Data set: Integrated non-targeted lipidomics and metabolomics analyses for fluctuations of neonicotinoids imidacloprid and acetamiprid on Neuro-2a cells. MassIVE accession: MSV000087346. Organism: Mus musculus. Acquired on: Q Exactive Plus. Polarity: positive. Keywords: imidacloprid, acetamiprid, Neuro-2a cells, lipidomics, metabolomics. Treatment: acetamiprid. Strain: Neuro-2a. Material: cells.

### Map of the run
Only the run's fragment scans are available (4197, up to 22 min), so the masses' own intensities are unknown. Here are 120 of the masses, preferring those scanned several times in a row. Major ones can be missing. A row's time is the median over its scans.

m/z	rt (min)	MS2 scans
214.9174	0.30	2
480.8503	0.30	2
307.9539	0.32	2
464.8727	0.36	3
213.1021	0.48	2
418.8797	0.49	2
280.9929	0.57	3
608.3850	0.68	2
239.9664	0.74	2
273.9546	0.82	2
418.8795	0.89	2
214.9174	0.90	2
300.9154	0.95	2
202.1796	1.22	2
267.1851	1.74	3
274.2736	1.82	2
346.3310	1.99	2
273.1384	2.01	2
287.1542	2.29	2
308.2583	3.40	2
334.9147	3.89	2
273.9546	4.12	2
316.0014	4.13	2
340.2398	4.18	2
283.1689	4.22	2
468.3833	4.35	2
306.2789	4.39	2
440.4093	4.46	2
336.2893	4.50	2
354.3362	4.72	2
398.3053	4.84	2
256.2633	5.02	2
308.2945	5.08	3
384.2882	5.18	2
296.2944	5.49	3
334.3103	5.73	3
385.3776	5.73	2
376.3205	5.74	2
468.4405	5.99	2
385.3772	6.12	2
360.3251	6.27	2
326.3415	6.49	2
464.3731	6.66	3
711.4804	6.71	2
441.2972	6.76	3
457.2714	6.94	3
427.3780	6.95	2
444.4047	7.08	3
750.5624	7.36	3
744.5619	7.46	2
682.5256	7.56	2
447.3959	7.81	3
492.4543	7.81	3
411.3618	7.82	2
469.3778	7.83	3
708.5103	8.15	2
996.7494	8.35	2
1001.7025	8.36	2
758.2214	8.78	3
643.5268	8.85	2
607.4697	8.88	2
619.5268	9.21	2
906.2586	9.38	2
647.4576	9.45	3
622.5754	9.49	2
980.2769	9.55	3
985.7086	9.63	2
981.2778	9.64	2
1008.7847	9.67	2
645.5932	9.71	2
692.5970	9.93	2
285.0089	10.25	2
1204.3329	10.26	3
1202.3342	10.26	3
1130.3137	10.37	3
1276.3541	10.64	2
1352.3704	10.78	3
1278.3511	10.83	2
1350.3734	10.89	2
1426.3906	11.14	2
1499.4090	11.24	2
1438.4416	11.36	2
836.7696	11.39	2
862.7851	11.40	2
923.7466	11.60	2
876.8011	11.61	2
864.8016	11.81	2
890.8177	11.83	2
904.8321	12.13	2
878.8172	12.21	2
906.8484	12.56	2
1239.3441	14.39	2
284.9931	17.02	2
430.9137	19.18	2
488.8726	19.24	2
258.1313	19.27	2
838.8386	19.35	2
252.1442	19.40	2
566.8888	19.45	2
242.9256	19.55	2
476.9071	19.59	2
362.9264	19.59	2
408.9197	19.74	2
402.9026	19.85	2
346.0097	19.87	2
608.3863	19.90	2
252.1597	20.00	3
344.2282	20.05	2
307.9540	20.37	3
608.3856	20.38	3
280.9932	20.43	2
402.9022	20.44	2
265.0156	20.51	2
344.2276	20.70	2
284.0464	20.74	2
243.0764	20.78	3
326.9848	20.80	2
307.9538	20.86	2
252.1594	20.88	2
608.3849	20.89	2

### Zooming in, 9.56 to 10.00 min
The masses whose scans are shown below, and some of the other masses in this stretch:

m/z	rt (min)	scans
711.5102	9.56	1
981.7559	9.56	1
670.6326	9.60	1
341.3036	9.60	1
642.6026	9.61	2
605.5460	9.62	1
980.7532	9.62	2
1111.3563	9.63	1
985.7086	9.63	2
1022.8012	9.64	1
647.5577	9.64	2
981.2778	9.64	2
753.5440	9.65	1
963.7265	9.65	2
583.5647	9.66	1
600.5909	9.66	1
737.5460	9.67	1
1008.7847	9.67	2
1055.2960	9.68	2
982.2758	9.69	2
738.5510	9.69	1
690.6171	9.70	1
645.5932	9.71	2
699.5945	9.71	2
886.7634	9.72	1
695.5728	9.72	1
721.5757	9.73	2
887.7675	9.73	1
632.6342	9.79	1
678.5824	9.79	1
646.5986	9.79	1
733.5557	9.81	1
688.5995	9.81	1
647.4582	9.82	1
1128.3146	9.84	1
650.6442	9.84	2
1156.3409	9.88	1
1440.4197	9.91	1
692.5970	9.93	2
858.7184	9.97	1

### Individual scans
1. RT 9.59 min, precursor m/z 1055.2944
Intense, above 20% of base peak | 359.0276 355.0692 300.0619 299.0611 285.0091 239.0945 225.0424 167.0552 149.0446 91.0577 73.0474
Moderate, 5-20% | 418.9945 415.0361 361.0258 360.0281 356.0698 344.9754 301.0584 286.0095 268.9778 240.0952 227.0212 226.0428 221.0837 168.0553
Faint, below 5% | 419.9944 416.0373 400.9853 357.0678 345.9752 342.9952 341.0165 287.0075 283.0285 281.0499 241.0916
Likely siloxane background ion.

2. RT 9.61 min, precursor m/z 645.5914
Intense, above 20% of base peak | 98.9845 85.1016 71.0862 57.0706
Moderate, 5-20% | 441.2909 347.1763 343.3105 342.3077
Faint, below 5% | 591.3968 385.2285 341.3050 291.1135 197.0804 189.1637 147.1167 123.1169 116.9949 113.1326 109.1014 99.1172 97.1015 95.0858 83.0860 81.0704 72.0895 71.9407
Ion C39H82O4P+, likely [M+H]+ of C39H81O4P; structure open. Class: Organic phosphoric acids and derivatives.
Peaks: 147.1167 C11H15+; 99.1172 C7H15+; 98.9845 H4O4P+; 95.0858 C7H11+; 85.1016 C6H13+; 71.0862 C5H11+; 57.0706 C4H9+
Candidates for C39H81O4P [M+H]+, with the chance of each: tris(11-methyldodecyl) phosphate, CC(C)CCCCCCCCCCOP(=O)(OCCCCCCCCCCC(C)C)OCCCCCCCCCCC(C)C 0.06; tritridecyl phosphate, CCCCCCCCCCCCCOP(=O)(OCCCCCCCCCCCCC)OCCCCCCCCCCCCC 0.05; not listed 0.89

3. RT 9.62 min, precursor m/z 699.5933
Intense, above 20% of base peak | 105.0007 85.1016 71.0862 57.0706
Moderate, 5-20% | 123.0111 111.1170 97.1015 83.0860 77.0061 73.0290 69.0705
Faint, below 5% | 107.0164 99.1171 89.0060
Tentative composition C42H83O5S+. Class: Carboxylic acids and derivatives.
Peaks: 123.0111 C3H7O3S+; 111.1170 C8H15+; 105.0007 C3H5O2S+; 97.1015 C7H13+; 89.0060 C3H5OS+; 85.1016 C6H13+; 83.0860 C6H11+; 77.0061 C2H5OS+; 73.0290 C3H5O2+; 71.0862 C5H11+; 69.0705 C5H9+; 57.0706 C4H9+

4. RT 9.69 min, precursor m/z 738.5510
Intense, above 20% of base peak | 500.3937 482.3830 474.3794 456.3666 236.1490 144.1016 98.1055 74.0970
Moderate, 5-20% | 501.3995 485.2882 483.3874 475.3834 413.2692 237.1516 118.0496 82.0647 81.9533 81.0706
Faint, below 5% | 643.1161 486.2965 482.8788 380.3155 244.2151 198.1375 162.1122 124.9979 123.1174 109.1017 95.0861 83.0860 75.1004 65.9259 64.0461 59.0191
Small ions: 118.0496 C4H8NO3+, 82.0647 C5H8N+, 81.0706 C6H9+, 74.0970 C4H12N+.

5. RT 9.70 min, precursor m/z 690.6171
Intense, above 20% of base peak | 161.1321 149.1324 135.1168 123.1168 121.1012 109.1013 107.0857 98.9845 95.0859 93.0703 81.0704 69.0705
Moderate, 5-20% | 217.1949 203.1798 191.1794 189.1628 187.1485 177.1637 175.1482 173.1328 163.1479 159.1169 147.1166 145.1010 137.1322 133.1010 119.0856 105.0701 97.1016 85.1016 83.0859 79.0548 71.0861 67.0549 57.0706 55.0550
Best formula C47H76O2 as [M+NH4]+; not identified further.
Peaks: 217.1949 C16H25+; 203.1798 C15H23+; 191.1794 C14H23+; 187.1485 C14H19+; 177.1637 C13H21+; 175.1482 C13H19+; 173.1328 C13H17+; 163.1479 C12H19+; 161.1321 C12H17+; 159.1169 C12H15+; 149.1324 C11H17+; 147.1166 C11H15+; 145.1010 C11H13+; 137.1322 C10H17+; 135.1168 C10H15+; 133.1010 C10H13+; 121.1012 C9H13+; 119.0856 C9H11+; 109.1013 C8H13+; 107.0857 C8H11+; 105.0701 C8H9+; 97.1016 C7H13+; 95.0859 C7H11+; 93.0703 C7H9+; 85.1016 C6H13+; 83.0859 C6H11+; 81.0704 C6H9+; 79.0548 C6H7+; 71.0861 C5H11+; 69.0705 C5H9+; 67.0549 C5H7+; 57.0706 C4H9+; 55.0550 C4H7+

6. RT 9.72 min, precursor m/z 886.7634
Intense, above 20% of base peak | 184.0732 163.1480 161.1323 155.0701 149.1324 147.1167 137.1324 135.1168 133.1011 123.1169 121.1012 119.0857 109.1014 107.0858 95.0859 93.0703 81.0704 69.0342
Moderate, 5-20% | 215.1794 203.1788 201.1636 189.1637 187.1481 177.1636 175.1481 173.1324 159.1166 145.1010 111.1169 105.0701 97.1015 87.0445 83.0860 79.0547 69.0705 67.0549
Small ions: 173.1324 C13H17+, 163.1480 C12H19+, 161.1323 C12H17+, 159.1166 C12H15+, 149.1324 C11H17+, 147.1167 C11H15+, 145.1010 C11H13+, 137.1324 C10H17+, 135.1168 C10H15+, 133.1011 C10H13+, 121.1012 C9H13+, 119.0857 C9H11+, 111.1169 C8H15+, 109.1014 C8H13+, 107.0858 C8H11+, 105.0701 C8H9+, 97.1015 C7H13+, 95.0859 C7H11+, 93.0703 C7H9+, 87.0445 C4H7O2+, 83.0860 C6H11+, 81.0704 C6H9+, 79.0547 C6H7+, 69.0705 C5H9+, 69.0342 C4H5O+, 67.0549 C5H7+.

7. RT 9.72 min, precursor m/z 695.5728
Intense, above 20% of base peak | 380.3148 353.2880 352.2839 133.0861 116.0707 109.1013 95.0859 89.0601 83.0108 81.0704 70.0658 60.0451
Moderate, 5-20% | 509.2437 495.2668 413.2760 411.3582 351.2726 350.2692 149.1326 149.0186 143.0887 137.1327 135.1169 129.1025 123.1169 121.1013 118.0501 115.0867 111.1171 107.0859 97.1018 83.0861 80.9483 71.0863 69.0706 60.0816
Appears at about the same time as scan 5, and the two masses fit one molecule, C47H76O2, as [M+NH4]+ there and [M+Na]+ here. Without that clue: Small ions: 149.1326 C11H17+, 137.1327 C10H17+, 135.1169 C10H15+, 133.0861 C6H13O3+, 129.1025 C6H13N2O+, 121.1013 C9H13+, 118.0501 C4H8NO3+, 116.0707 C5H10NO2+, 115.0867 C5H11N2O+, 111.1171 C8H15+, 109.1013 C8H13+, 107.0859 C8H11+, 97.1018 C7H13+, 95.0859 C7H11+, 89.0601 C4H9O2+, 83.0861 C6H11+, 81.0704 C6H9+, 71.0863 C5H11+, 70.0658 C4H8N+, 69.0706 C5H9+, 60.0816 C3H10N+, 60.0451 C2H6NO+.

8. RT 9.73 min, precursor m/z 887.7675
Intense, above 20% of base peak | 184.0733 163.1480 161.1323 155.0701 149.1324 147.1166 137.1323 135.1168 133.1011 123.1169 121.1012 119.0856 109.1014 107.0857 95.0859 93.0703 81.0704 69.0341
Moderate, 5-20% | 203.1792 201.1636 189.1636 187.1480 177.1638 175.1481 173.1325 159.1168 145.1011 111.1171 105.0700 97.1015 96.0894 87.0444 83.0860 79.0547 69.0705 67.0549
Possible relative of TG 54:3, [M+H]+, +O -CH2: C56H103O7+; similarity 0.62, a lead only. Small ions: 173.1325 C13H17+, 163.1480 C12H19+, 161.1323 C12H17+, 159.1168 C12H15+, 149.1324 C11H17+, 147.1166 C11H15+, 145.1011 C11H13+, 137.1323 C10H17+, 135.1168 C10H15+, 133.1011 C10H13+, 121.1012 C9H13+, 119.0856 C9H11+, 111.1171 C8H15+, 109.1014 C8H13+, 107.0857 C8H11+, 105.0700 C8H9+, 97.1015 C7H13+, 95.0859 C7H11+, 93.0703 C7H9+, 87.0444 C4H7O2+, 83.0860 C6H11+, 81.0704 C6H9+, 79.0547 C6H7+, 69.0705 C5H9+, 69.0341 C4H5O+, 67.0549 C5H7+.

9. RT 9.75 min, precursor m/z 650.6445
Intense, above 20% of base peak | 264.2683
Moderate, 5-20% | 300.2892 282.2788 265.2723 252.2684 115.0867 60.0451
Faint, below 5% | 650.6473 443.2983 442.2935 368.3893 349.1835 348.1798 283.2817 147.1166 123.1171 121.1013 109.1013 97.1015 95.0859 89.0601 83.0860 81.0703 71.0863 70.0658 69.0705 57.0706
[M+H]+ of Cer 18:1;O2/24:0, C42H83NO3 (rule-based lipid annotation).
Peaks: 650.6473 C42H84NO3+ precursor; 300.2892 C18H38NO2+; 282.2788 C18H36NO+; 264.2683 C18H34N+; 252.2684 C17H34N+; 95.0859 C7H11+; 60.0451 C2H6NO+; 57.0706 C4H9+

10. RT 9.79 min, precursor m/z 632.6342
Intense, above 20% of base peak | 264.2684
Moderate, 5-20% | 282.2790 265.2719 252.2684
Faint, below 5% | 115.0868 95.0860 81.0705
The fragments point to ceramide: Cer 18:1;O2/24:0, C42H83NO3, [M+H-H2O]+. Double-bond positions are not determined.
Peaks: 282.2790 C18H36NO+; 264.2684 C18H34N+; 252.2684 C17H34N+

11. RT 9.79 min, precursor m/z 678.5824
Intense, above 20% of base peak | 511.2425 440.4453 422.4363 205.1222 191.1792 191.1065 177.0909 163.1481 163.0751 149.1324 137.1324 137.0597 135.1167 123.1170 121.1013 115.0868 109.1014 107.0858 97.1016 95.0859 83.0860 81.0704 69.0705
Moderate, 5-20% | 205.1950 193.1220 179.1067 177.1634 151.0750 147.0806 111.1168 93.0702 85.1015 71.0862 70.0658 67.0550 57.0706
Ranked ion formulas (unconfirmed): C45H76NO3+, score 0.71. Assuming C45H76NO3+: fragments: 440.4453 C28H58NO2+, 422.4363 C28H56NO+, 205.1950 C15H25+, 205.1222 C13H17O2+, 193.1220 C12H17O2+, 191.1792 C14H23+, 191.1065 C12H15O2+, 179.1067 C11H15O2+, 177.1634 C13H21+, 177.0909 C11H13O2+, 163.1481 C12H19+, 163.0751 C10H11O2+, 151.0750 C9H11O2+, 149.1324 C11H17+, 147.0806 C10H11O+, 137.1324 C10H17+, 137.0597 C8H9O2+, 135.1167 C10H15+, 121.1013 C9H13+, 111.1168 C8H15+, 109.1014 C8H13+, 107.0858 C8H11+, 97.1016 C7H13+, 95.0859 C7H11+, 93.0702 C7H9+, 85.1015 C6H13+, 83.0860 C6H11+, 81.0704 C6H9+, 71.0862 C5H11+, 69.0705 C5H9+, 67.0550 C5H7+, 57.0706 C4H9+.

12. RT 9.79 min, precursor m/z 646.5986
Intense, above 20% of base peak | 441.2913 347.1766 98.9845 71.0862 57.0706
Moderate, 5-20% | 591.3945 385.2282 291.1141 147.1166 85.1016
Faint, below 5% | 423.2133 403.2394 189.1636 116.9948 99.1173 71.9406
Tentative composition C39H82O4P+. Class: Organic phosphoric acids and derivatives. What was isolated is the M+1 isotope of that ion.

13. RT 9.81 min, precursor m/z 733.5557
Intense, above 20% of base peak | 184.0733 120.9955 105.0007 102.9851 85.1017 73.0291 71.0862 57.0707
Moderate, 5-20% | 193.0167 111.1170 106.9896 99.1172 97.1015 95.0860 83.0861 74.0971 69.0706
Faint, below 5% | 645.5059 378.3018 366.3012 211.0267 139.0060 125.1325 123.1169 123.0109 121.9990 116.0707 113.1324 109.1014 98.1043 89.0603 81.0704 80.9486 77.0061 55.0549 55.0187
Small ions: 111.1170 C8H15+, 99.1172 C7H15+, 97.1015 C7H13+, 95.0860 C7H11+, 85.1017 C6H13+, 83.0861 C6H11+, 74.0971 C4H12N+, 73.0291 C3H5O2+, 71.0862 C5H11+, 69.0706 C5H9+, 57.0707 C4H9+.

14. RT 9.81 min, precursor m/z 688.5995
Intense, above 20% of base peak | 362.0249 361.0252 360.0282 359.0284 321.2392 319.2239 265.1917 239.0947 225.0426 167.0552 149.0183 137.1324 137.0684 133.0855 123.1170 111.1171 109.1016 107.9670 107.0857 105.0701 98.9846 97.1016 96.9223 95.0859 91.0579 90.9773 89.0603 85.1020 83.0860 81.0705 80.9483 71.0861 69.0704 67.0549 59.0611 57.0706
Appears at about the same time as scan 9, and the two masses fit one molecule, C42H83NO3, as [M+H]+ there and [M+K]+ here. Going by this scan only: Small ions: 137.1324 C10H17+, 111.1171 C8H15+, 109.1016 C8H13+, 107.0857 C8H11+, 105.0701 C8H9+, 97.1016 C7H13+, 95.0859 C7H11+, 89.0603 C4H9O2+, 85.1020 C6H13+, 83.0860 C6H11+, 81.0705 C6H9+, 71.0861 C5H11+, 69.0704 C5H9+, 67.0549 C5H7+, 59.0611 C2H7N2+, 57.0706 C4H9+.

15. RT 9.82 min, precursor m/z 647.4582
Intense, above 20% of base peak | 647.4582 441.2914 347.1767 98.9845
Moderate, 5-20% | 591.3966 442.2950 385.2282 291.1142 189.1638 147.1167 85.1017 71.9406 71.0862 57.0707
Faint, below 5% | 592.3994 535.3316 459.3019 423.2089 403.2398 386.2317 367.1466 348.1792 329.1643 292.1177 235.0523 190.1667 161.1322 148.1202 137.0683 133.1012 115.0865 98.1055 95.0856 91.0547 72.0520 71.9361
Ion C42H64O3P+, likely [M+H]+ of C42H63O3P; structure open. Class: Benzene and substituted derivatives.
Peaks: 647.4582 C42H64O3P+ precursor; 591.3966 C38H56O3P+ loss of C4H8; 403.2398 C24H36O3P+; 347.1767 C20H28O3P+; 291.1142 C16H20O3P+; 235.0523 C12H12O3P+; 189.1638 C14H21+; 147.1167 C11H15+; 133.1012 C10H13+; 85.1017 C6H13+; 71.0862 C5H11+; 57.0707 C4H9+

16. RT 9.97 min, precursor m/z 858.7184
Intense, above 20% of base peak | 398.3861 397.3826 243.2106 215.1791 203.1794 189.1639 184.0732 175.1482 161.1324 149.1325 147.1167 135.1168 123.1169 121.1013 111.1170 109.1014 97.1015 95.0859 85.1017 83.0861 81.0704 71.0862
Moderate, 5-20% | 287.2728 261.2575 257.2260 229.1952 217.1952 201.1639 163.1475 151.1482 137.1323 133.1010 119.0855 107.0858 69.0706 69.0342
Small ions: 161.1324 C12H17+, 151.1482 C11H19+, 149.1325 C11H17+, 147.1167 C11H15+, 137.1323 C10H17+, 135.1168 C10H15+, 133.1010 C10H13+, 121.1013 C9H13+, 119.0855 C9H11+, 111.1170 C8H15+, 109.1014 C8H13+, 107.0858 C8H11+, 97.1015 C7H13+, 95.0859 C7H11+, 85.1017 C6H13+, 83.0861 C6H11+, 81.0704 C6H9+, 71.0862 C5H11+, 69.0706 C5H9+, 69.0342 C4H5O+.

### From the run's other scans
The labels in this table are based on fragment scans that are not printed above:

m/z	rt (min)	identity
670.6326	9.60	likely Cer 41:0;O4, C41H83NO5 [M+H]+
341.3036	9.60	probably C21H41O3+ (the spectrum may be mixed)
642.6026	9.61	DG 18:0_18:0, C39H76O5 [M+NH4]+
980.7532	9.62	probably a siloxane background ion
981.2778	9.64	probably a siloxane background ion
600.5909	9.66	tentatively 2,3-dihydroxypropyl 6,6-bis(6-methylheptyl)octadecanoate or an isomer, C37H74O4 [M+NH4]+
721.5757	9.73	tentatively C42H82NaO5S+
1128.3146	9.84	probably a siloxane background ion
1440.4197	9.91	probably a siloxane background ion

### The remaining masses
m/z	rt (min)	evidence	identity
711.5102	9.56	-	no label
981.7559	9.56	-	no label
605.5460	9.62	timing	probably [M+Na]+ of the molecule that gives 600.5909 (C37H74O4)
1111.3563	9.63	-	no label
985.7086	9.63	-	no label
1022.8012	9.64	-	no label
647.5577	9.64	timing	probably [M+Na]+ of the molecule that gives 642.6026 (DG 18:0_18:0)
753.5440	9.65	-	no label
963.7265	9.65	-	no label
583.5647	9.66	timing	probably [M+H]+ of the molecule that gives 600.5909 (C37H74O4)
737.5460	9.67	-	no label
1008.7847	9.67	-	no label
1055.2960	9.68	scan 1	probably a siloxane background ion
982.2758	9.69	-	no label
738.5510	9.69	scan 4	no label
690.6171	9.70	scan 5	probably C47H76O2 [M+NH4]+
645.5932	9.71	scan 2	probably C39H81O4P [M+H]+
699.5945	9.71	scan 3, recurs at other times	tentatively C42H83O5S+ (perhaps background, or a peak's tail)
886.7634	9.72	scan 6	no label
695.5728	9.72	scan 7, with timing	probably [M+Na]+ of the molecule that gives 690.6171 (C47H76O2)
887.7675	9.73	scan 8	no label
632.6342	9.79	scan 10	Cer 18:1;O2/24:0, C42H83NO3 [M+H-H2O]+
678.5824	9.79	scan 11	no label
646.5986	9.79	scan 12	perhaps an isotope peak of C39H82O4P+
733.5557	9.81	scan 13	no label
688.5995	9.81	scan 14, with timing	probably [M+K]+ of the molecule that gives 650.6442 (Cer 18:1;O2/24:0)
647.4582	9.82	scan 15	probably C42H63O3P [M+H]+
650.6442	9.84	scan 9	Cer 18:1;O2/24:0, C42H83NO3 [M+H]+
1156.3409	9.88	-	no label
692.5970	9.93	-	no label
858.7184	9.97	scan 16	no label

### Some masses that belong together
- At 9.61 min, 2 masses probably come from one molecule, DG 18:0_18:0 (C39H76O5): 642.6026 [M+NH4]+ and 647.5577 [M+Na]+.
- At 9.66 min, 3 masses probably come from one molecule, tentatively 2,3-dihydroxypropyl 6,6-bis(6-methylheptyl)octadecanoate or an isomer (C37H74O4): 600.5909 [M+NH4]+, 583.5647 [M+H]+ and 605.5460 [M+Na]+.
- At 9.70 min, 2 masses probably come from one molecule, C47H76O2: 690.6171 [M+NH4]+ and 695.5728 [M+Na]+.
- At 9.84 min, 2 masses probably come from one molecule, Cer 18:1;O2/24:0 (C42H83NO3): 650.6442 [M+H]+ and 688.5995 [M+K]+.